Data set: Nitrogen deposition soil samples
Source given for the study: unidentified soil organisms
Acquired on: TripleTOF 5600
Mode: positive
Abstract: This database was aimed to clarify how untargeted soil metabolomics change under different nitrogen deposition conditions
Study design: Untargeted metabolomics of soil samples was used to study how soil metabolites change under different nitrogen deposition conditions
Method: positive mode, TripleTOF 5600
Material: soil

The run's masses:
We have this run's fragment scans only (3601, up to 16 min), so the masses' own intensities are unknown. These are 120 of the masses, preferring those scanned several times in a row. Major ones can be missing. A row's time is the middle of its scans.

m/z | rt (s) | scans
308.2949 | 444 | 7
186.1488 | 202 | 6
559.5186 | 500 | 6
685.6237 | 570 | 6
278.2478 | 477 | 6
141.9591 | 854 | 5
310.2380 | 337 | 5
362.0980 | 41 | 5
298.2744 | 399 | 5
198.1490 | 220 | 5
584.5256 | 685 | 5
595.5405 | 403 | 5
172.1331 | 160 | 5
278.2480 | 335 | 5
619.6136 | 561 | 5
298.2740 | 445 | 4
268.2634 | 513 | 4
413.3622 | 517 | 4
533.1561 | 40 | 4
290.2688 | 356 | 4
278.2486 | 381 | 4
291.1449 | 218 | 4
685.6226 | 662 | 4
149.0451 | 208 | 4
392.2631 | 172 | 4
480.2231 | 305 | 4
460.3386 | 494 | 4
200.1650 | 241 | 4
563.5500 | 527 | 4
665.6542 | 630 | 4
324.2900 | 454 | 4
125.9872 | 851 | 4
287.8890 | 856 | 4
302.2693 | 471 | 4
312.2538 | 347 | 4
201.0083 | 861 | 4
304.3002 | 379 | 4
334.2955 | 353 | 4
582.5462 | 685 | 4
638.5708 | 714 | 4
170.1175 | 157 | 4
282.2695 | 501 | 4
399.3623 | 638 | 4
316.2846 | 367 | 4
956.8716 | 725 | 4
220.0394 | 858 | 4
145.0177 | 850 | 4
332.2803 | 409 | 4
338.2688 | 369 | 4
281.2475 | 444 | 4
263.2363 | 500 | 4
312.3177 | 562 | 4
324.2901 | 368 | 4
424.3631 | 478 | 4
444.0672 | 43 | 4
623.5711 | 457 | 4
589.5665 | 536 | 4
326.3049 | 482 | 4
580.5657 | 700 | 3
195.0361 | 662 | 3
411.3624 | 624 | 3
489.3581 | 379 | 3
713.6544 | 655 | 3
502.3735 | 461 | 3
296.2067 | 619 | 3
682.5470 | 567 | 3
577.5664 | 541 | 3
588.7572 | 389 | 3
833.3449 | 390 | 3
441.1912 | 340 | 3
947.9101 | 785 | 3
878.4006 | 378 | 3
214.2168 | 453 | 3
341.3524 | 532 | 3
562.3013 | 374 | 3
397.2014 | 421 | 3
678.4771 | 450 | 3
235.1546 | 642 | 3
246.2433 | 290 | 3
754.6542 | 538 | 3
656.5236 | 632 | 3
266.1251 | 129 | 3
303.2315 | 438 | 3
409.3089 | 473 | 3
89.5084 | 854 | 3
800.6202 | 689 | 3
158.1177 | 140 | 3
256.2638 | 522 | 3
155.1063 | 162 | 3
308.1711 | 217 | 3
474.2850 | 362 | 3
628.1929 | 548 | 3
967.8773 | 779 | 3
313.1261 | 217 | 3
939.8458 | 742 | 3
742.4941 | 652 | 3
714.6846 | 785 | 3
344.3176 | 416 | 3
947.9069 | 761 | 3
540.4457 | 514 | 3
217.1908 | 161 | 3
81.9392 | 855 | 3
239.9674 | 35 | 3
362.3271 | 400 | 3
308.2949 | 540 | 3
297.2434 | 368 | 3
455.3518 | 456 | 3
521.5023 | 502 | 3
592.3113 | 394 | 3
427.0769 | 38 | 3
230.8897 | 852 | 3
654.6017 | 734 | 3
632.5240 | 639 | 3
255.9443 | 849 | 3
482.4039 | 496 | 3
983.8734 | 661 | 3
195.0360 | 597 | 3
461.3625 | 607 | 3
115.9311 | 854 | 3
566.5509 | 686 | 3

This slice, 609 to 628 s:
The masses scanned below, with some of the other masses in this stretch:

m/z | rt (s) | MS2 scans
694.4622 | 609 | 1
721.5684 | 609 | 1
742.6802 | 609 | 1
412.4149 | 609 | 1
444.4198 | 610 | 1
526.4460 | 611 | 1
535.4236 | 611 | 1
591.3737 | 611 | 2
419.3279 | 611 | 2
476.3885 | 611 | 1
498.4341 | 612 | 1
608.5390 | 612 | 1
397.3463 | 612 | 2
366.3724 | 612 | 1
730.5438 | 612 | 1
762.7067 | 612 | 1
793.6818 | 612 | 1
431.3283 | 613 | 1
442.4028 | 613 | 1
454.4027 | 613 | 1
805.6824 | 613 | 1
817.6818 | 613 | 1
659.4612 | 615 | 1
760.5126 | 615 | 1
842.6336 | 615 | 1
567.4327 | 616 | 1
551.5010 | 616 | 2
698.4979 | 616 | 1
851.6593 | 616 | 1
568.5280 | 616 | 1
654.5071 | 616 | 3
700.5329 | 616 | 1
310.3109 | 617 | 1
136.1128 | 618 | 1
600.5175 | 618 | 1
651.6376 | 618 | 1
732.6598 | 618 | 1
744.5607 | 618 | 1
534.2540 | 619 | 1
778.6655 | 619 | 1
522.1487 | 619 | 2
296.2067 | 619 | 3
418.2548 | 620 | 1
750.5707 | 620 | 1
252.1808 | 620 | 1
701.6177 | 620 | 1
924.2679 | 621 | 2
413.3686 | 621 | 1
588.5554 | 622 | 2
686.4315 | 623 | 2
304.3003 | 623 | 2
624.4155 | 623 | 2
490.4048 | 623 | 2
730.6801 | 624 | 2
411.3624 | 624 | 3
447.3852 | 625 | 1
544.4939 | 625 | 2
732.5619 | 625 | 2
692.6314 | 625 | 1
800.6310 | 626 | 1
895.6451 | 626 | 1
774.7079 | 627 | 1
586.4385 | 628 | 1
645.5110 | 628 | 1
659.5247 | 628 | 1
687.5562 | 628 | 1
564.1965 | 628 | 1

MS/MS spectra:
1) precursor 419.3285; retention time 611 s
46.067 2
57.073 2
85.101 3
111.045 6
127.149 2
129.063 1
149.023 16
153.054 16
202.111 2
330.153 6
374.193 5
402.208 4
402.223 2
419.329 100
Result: Ion formula probably C28H44NaO+. This ion alone may not settle the call.

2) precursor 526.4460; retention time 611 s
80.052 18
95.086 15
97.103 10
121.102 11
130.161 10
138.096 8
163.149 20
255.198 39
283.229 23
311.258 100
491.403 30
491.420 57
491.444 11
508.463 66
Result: Composition C31H60NO5+; not identified further. Likely class: Glycerolipids.
Fragment ions: 95.086 C7H11+; 97.103 C7H13+; 121.102 C9H13+; 163.149 C12H19+; 283.229 C17H31O3+; 311.258 C19H35O3+

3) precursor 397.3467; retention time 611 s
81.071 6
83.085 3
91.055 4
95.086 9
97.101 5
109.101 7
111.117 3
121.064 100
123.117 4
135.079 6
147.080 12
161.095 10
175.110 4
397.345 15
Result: C28H45O+; most likely C28H44O as [M+H]+. No structure assigned.
Chance of each structure for C28H44O [M+H]+: CC(C)C(C)CCC(C)C1CCC2C3CCC4=CC(=O)C=CC4(C)C3CCC12C (in silico), p=0.10; CCC(CCC(C)C1CCC2C1CCC1C2CCC2=CC(=O)C=CC21C)C(C)C, p=0.06; other, p=0.84
Fragment ions: 81.071 C6H9+; 95.086 C7H11+; 97.101 C7H13+; 109.101 C8H13+; 121.064 C8H9O+; 123.117 C9H15+; 147.080 C10H11O+; 397.345 precursor

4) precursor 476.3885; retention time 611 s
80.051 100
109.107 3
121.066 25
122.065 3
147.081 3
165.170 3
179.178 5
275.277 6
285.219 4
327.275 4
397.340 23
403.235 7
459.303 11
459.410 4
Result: Ion formula probably C31H51NNaO+. This ion alone may not settle the call.
Fragment ions: 80.051 C5H6N+; 121.066 C8H9O+

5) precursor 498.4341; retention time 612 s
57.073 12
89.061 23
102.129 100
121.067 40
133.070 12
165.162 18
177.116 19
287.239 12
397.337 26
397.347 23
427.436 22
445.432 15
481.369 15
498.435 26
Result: Fragments with one fitting formula: 102.129 C6H16N+, 89.061 C4H9O2+. Commonly read as 89.061 (polyethylene glycol unit), though other structures fit. Ranked ion formulas (unconfirmed): C33H56NO2+, score 0.15. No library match.

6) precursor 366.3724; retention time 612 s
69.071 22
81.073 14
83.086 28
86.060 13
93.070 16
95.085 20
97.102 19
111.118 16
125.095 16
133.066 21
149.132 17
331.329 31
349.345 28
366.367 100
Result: Losses from the precursor: NH3 to 349.345. Fragments with one fitting formula: 111.118 C8H15+, 97.102 C7H13+, 93.070 C7H9+, 86.060 C4H8NO+, 83.086 C6H11+, 69.071 C5H9+. Formula: undetermined. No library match.

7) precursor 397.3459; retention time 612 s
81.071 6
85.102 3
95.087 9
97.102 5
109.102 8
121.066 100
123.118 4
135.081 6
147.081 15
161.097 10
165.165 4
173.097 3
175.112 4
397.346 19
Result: C28H45O+; most likely C28H44O as [M+H]+. No structure assigned.
Chance of each structure for C28H44O [M+H]+: CC(C)C(C)CCC(C)C1CCC2C3CCC4=CC(=O)C=CC4(C)C3CCC12C (in silico), p=0.10; CCC(CCC(C)C1CCC2C1CCC1C2CCC2=CC(=O)C=CC21C)C(C)C, p=0.06; other, p=0.84
Fragment ions: 81.071 C6H9+; 95.087 C7H11+; 97.102 C7H13+; 109.102 C8H13+; 121.066 C8H9O+; 123.118 C9H15+; 135.081 C9H11O+; 147.081 C10H11O+; 161.097 C11H13O+; 165.165 C12H21+; 397.346 precursor

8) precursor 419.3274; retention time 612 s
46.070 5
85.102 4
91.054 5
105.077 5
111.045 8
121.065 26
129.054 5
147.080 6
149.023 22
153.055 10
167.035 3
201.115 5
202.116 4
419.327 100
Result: Appears at about the same time as scan 3, and together they fit one molecule, C28H44O, as [M+H]+ there and [M+Na]+ here. So this ion is probably C28H44NaO+.

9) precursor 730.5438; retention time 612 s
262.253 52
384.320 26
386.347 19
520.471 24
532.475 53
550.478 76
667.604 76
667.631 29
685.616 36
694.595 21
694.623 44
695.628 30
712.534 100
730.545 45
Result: Probably HexCer 34:2;O4, C40H75NO10, as [M+H]+.
Fragment ions: 262.253 C18H32N+; 520.471 C33H62NO3+; 532.475 C34H62NO3+; 712.534 C40H74NO9+ (loss of H2O); 730.545 precursor

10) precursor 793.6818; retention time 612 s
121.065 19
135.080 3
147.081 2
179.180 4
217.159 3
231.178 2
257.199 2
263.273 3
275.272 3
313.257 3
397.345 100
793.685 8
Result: Elutes with scan 3, and the two masses fit one molecule, C28H44O, as [M+H]+ there and [2M+H]+ here. That would make the ion C56H89O2+.
Fragment ions: 121.065 C8H9O+; 179.180 C13H23+; 397.345 C28H45O+; 793.685 precursor

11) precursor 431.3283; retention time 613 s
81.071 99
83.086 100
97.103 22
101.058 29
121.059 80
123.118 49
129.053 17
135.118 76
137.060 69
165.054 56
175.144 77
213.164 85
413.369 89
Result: Fragments with one fitting formula: 135.118 C10H15+, 123.118 C9H15+, 97.103 C7H13+, 83.086 C6H11+, 81.071 C6H9+. Formula: undetermined. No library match.

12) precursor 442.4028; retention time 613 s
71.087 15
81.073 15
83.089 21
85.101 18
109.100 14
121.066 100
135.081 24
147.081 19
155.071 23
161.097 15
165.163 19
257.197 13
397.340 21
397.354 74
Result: Ion formula probably C30H52NO+. This scan alone may not settle the call.
Chance of each structure for C30H51NO [M+H]+: C=C(C)C1CCC2(CN)CCC3(C)C(CCC4C5(C)CCC(O)C(C)(C)C5CCC43C)C12, p=0.07; CC1(C)CCC2(CN)CCC3(C)C(=CCC4C5(C)CCC(O)C(C)(C)C5CCC43C)C2C1, p=0.06; C=C(C)C1CCC2(CO)CCC3(C)C(CCC4C5(C)CCC(N)C(C)(C)C5CCC43C)C12, p=0.06; CC1(CO)CCC2(C)CCC3(C)C(=CCC4C5(C)CCCNC(C)(C)C5CCC43C)C2C1, p=0.04; other, p=0.77
Fragment ions: 71.087 C5H11+; 85.101 C6H13+; 109.100 C8H13+; 121.066 C8H9O+; 135.081 C9H11O+; 147.081 C10H11O+; 161.097 C11H13O+; 165.163 C12H21+

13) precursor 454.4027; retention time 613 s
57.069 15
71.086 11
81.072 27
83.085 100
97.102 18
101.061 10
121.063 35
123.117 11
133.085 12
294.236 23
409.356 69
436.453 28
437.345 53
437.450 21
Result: Fragments with one fitting formula: 97.102 C7H13+, 83.085 C6H11+, 81.072 C6H9+, 71.086 C5H11+, 57.069 C4H9+. Formula: undetermined. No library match.

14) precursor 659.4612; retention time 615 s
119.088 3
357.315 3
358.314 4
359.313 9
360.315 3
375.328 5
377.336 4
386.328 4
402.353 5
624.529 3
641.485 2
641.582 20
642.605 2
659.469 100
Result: Ion formula probably C41H64NaO5+. This ion alone may not settle the call.

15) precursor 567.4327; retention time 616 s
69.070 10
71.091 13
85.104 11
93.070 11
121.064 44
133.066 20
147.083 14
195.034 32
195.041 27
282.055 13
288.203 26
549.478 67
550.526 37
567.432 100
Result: Fragments with one fitting formula: 69.070 C5H9+. Formula: undetermined. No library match.

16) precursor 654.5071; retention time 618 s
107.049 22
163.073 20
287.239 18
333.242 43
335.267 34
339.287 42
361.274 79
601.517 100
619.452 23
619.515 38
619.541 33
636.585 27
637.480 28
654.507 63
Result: Ion formula probably C41H68NO5+.

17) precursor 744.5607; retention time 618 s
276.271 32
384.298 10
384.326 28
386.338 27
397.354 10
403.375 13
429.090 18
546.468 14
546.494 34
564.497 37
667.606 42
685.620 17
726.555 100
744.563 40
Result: C41H78NO10+; most likely C41H77NO10 as [M+H]+. No structure assigned.
Fragment ions: 276.271 C19H34N+; 384.326 C26H42NO+; 546.494 C35H64NO3+; 564.497 C35H66NO4+; 726.555 C41H76NO9+ (loss of H2O); 744.563 precursor

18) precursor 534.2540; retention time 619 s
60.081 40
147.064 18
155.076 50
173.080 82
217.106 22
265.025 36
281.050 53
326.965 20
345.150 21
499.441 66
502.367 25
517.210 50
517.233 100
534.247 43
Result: Fragments with one fitting formula: 60.081 C3H10N+. Formula: undetermined. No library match.

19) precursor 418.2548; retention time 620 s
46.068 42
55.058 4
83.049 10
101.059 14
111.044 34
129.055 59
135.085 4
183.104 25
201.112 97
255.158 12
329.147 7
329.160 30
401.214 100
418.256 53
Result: Ranked ion formulas (unconfirmed): C19H36N3O7+, score 0.11. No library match.

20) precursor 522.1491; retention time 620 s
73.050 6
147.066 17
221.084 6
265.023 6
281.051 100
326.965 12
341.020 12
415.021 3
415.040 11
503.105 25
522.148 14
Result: Likely siloxane background ion.

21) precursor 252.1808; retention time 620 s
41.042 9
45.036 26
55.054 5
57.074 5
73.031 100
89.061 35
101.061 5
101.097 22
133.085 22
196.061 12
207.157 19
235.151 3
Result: Composition C11H26NO5+; not identified further. This ion alone may not settle the call. Much of the strong signal is not assigned to this ion.

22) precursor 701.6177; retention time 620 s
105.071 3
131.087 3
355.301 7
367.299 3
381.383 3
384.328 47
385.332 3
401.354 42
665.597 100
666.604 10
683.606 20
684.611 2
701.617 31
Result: Tentatively CCCCCCC(O)CCCCCCCCCCC(=O)NCc1cccc(CNC(=O)CCCCCCCCCCC(O)CCCCCC)c1 or a related isomer (C44H80N2O4, [M+H]+). Likely class: Fatty Acyls.
Fragment ions: 355.301 C25H39O+; 384.328 C26H42NO+; 401.354 C26H45N2O+; 665.597 C44H77N2O2+ (loss of 2 H2O); 683.606 C44H79N2O3+ (loss of H2O); 701.617 precursor

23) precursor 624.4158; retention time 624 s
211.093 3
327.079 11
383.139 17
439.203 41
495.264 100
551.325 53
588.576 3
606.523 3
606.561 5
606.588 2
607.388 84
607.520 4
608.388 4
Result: Ion formula probably C38H59NO4P+.
Chance of each structure for C38H55O4P [M+NH4]+: CC(C)(C)c1ccc(OP(=O)(Oc2ccc(C(C)(C)C)cc2C(C)(C)C)Oc2ccc(C(C)(C)C)cc2C(C)(C)C)cc1 (in silico), p=0.15; other, p=0.85
Fragment ions: 383.139 C22H24O4P+; 439.203 C26H32O4P+; 495.264 C30H40O4P+; 551.325 C34H48O4P+ (loss of C4H11N); 607.388 C38H56O4P+ (loss of NH3)

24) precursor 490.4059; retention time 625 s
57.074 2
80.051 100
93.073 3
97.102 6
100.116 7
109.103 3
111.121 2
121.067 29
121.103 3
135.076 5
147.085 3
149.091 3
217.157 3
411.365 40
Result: Ion formula probably C34H52NO+.
Fragment ions: 80.051 C5H6N+; 97.102 C7H13+; 121.067 C8H9O+; 411.365 C29H47O+ (loss of C5H5N)

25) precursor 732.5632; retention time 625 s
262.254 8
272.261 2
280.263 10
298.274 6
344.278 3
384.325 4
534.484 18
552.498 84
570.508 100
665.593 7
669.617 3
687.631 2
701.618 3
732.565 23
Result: Tentatively the lipid HexCer 34:1;O4 (C40H77NO10, [M+H]+).
Fragment ions: 262.254 C18H32N+; 280.263 C18H34NO+; 298.274 C18H36NO2+; 552.498 C34H66NO4+; 570.508 C34H68NO5+; 732.565 precursor

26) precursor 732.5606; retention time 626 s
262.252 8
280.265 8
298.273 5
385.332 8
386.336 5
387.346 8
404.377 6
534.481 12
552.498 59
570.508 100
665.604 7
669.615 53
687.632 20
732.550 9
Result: C40H78NO10+; most likely C40H77NO10 as [M+H]+. No structure assigned. Likely class: Sphingolipids.
Fragment ions: 262.252 C18H32N+; 280.265 C18H34NO+; 298.273 C18H36NO2+; 385.332 C23H45O4+; 387.346 C23H47O4+; 404.377 C23H50NO4+; 552.498 C34H66NO4+; 570.508 C34H68NO5+

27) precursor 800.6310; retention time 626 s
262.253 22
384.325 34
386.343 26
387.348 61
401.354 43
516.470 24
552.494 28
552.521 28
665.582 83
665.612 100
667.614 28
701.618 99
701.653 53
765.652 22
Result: Formula: undetermined. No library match.

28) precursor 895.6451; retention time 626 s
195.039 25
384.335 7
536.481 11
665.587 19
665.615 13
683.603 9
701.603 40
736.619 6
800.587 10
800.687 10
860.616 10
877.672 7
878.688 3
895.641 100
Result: Losses from the precursor: H2O + NH3 to 860.616. Formula: undetermined. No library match.

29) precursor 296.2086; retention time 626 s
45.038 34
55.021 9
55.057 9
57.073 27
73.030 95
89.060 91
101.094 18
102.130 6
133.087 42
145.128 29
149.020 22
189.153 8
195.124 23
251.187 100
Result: Losses from the precursor: CH3NO to 251.187. Fragments with one fitting formula: 102.130 C6H16N+, 89.060 C4H9O2+. Commonly read as 89.060 (polyethylene glycol unit), though other structures fit. Formula: undetermined. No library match.

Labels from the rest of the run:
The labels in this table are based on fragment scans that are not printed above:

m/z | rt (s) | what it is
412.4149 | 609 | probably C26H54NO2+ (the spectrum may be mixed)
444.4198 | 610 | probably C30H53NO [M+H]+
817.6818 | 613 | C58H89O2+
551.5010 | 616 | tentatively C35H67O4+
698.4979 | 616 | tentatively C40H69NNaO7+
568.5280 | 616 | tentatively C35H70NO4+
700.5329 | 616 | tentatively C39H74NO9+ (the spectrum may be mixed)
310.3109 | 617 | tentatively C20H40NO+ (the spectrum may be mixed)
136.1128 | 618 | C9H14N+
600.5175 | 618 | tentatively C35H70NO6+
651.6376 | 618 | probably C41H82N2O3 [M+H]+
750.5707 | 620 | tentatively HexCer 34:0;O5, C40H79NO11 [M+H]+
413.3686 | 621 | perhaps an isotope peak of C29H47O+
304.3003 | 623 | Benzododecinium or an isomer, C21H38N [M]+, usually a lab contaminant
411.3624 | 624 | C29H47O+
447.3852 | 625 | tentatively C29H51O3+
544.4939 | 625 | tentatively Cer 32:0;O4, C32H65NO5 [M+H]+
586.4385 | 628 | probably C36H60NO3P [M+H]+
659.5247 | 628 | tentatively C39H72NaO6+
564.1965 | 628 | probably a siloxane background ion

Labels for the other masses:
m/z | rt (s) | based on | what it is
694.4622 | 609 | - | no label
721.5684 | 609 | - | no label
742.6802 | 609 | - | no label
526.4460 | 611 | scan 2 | C31H60NO5+
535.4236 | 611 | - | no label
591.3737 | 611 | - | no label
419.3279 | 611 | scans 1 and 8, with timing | probably [M+Na]+ of the molecule that gives 397.3463 (C28H44O)
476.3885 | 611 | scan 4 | tentatively C31H51NNaO+
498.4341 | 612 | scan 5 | no label
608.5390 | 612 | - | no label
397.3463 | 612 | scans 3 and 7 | probably C28H44O [M+H]+
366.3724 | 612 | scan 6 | no label
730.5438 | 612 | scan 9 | likely HexCer 34:2;O4, C40H75NO10 [M+H]+
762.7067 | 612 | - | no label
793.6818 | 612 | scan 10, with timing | probably [2M+H]+ of the molecule that gives 397.3463 (C28H44O)
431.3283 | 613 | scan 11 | no label
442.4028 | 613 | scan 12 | tentatively C30H52NO+
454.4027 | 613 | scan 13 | no label
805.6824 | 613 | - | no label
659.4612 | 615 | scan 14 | tentatively C41H64NaO5+
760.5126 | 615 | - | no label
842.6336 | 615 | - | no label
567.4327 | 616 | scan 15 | no label
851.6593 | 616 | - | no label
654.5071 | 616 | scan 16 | tentatively C41H68NO5+
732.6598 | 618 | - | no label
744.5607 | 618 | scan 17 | probably C41H77NO10 [M+H]+
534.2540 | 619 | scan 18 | no label
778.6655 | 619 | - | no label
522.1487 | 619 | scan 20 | probably a siloxane background ion
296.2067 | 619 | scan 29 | no label
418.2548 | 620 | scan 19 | no label
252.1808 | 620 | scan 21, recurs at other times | probably C11H26NO5+ (the spectrum may be mixed) (perhaps background, or a peak's tail)
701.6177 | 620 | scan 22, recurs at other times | tentatively CCCCCCC(O)CCCCCCCCCCC(=O)NCc1cccc(CNC(=O)CCCCCCCCCCC(O)CCCCCC)c1 or an isomer, C44H80N2O4 [M+H]+, usually a lab contaminant (perhaps background, or a peak's tail)
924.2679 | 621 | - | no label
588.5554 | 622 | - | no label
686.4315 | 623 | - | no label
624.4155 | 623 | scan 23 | tentatively C38H59NO4P+
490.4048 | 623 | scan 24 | tentatively C34H52NO+
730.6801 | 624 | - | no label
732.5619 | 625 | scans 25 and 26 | tentatively HexCer 34:1;O4, C40H77NO10 [M+H]+
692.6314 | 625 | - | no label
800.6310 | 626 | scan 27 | no label
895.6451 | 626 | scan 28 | no label
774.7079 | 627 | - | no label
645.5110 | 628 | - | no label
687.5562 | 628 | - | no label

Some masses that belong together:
- At 612 s, 3 masses probably come from one molecule, C28H44O: 397.3463 [M+H]+, 419.3279 [M+Na]+ and 793.6818 [2M+H]+.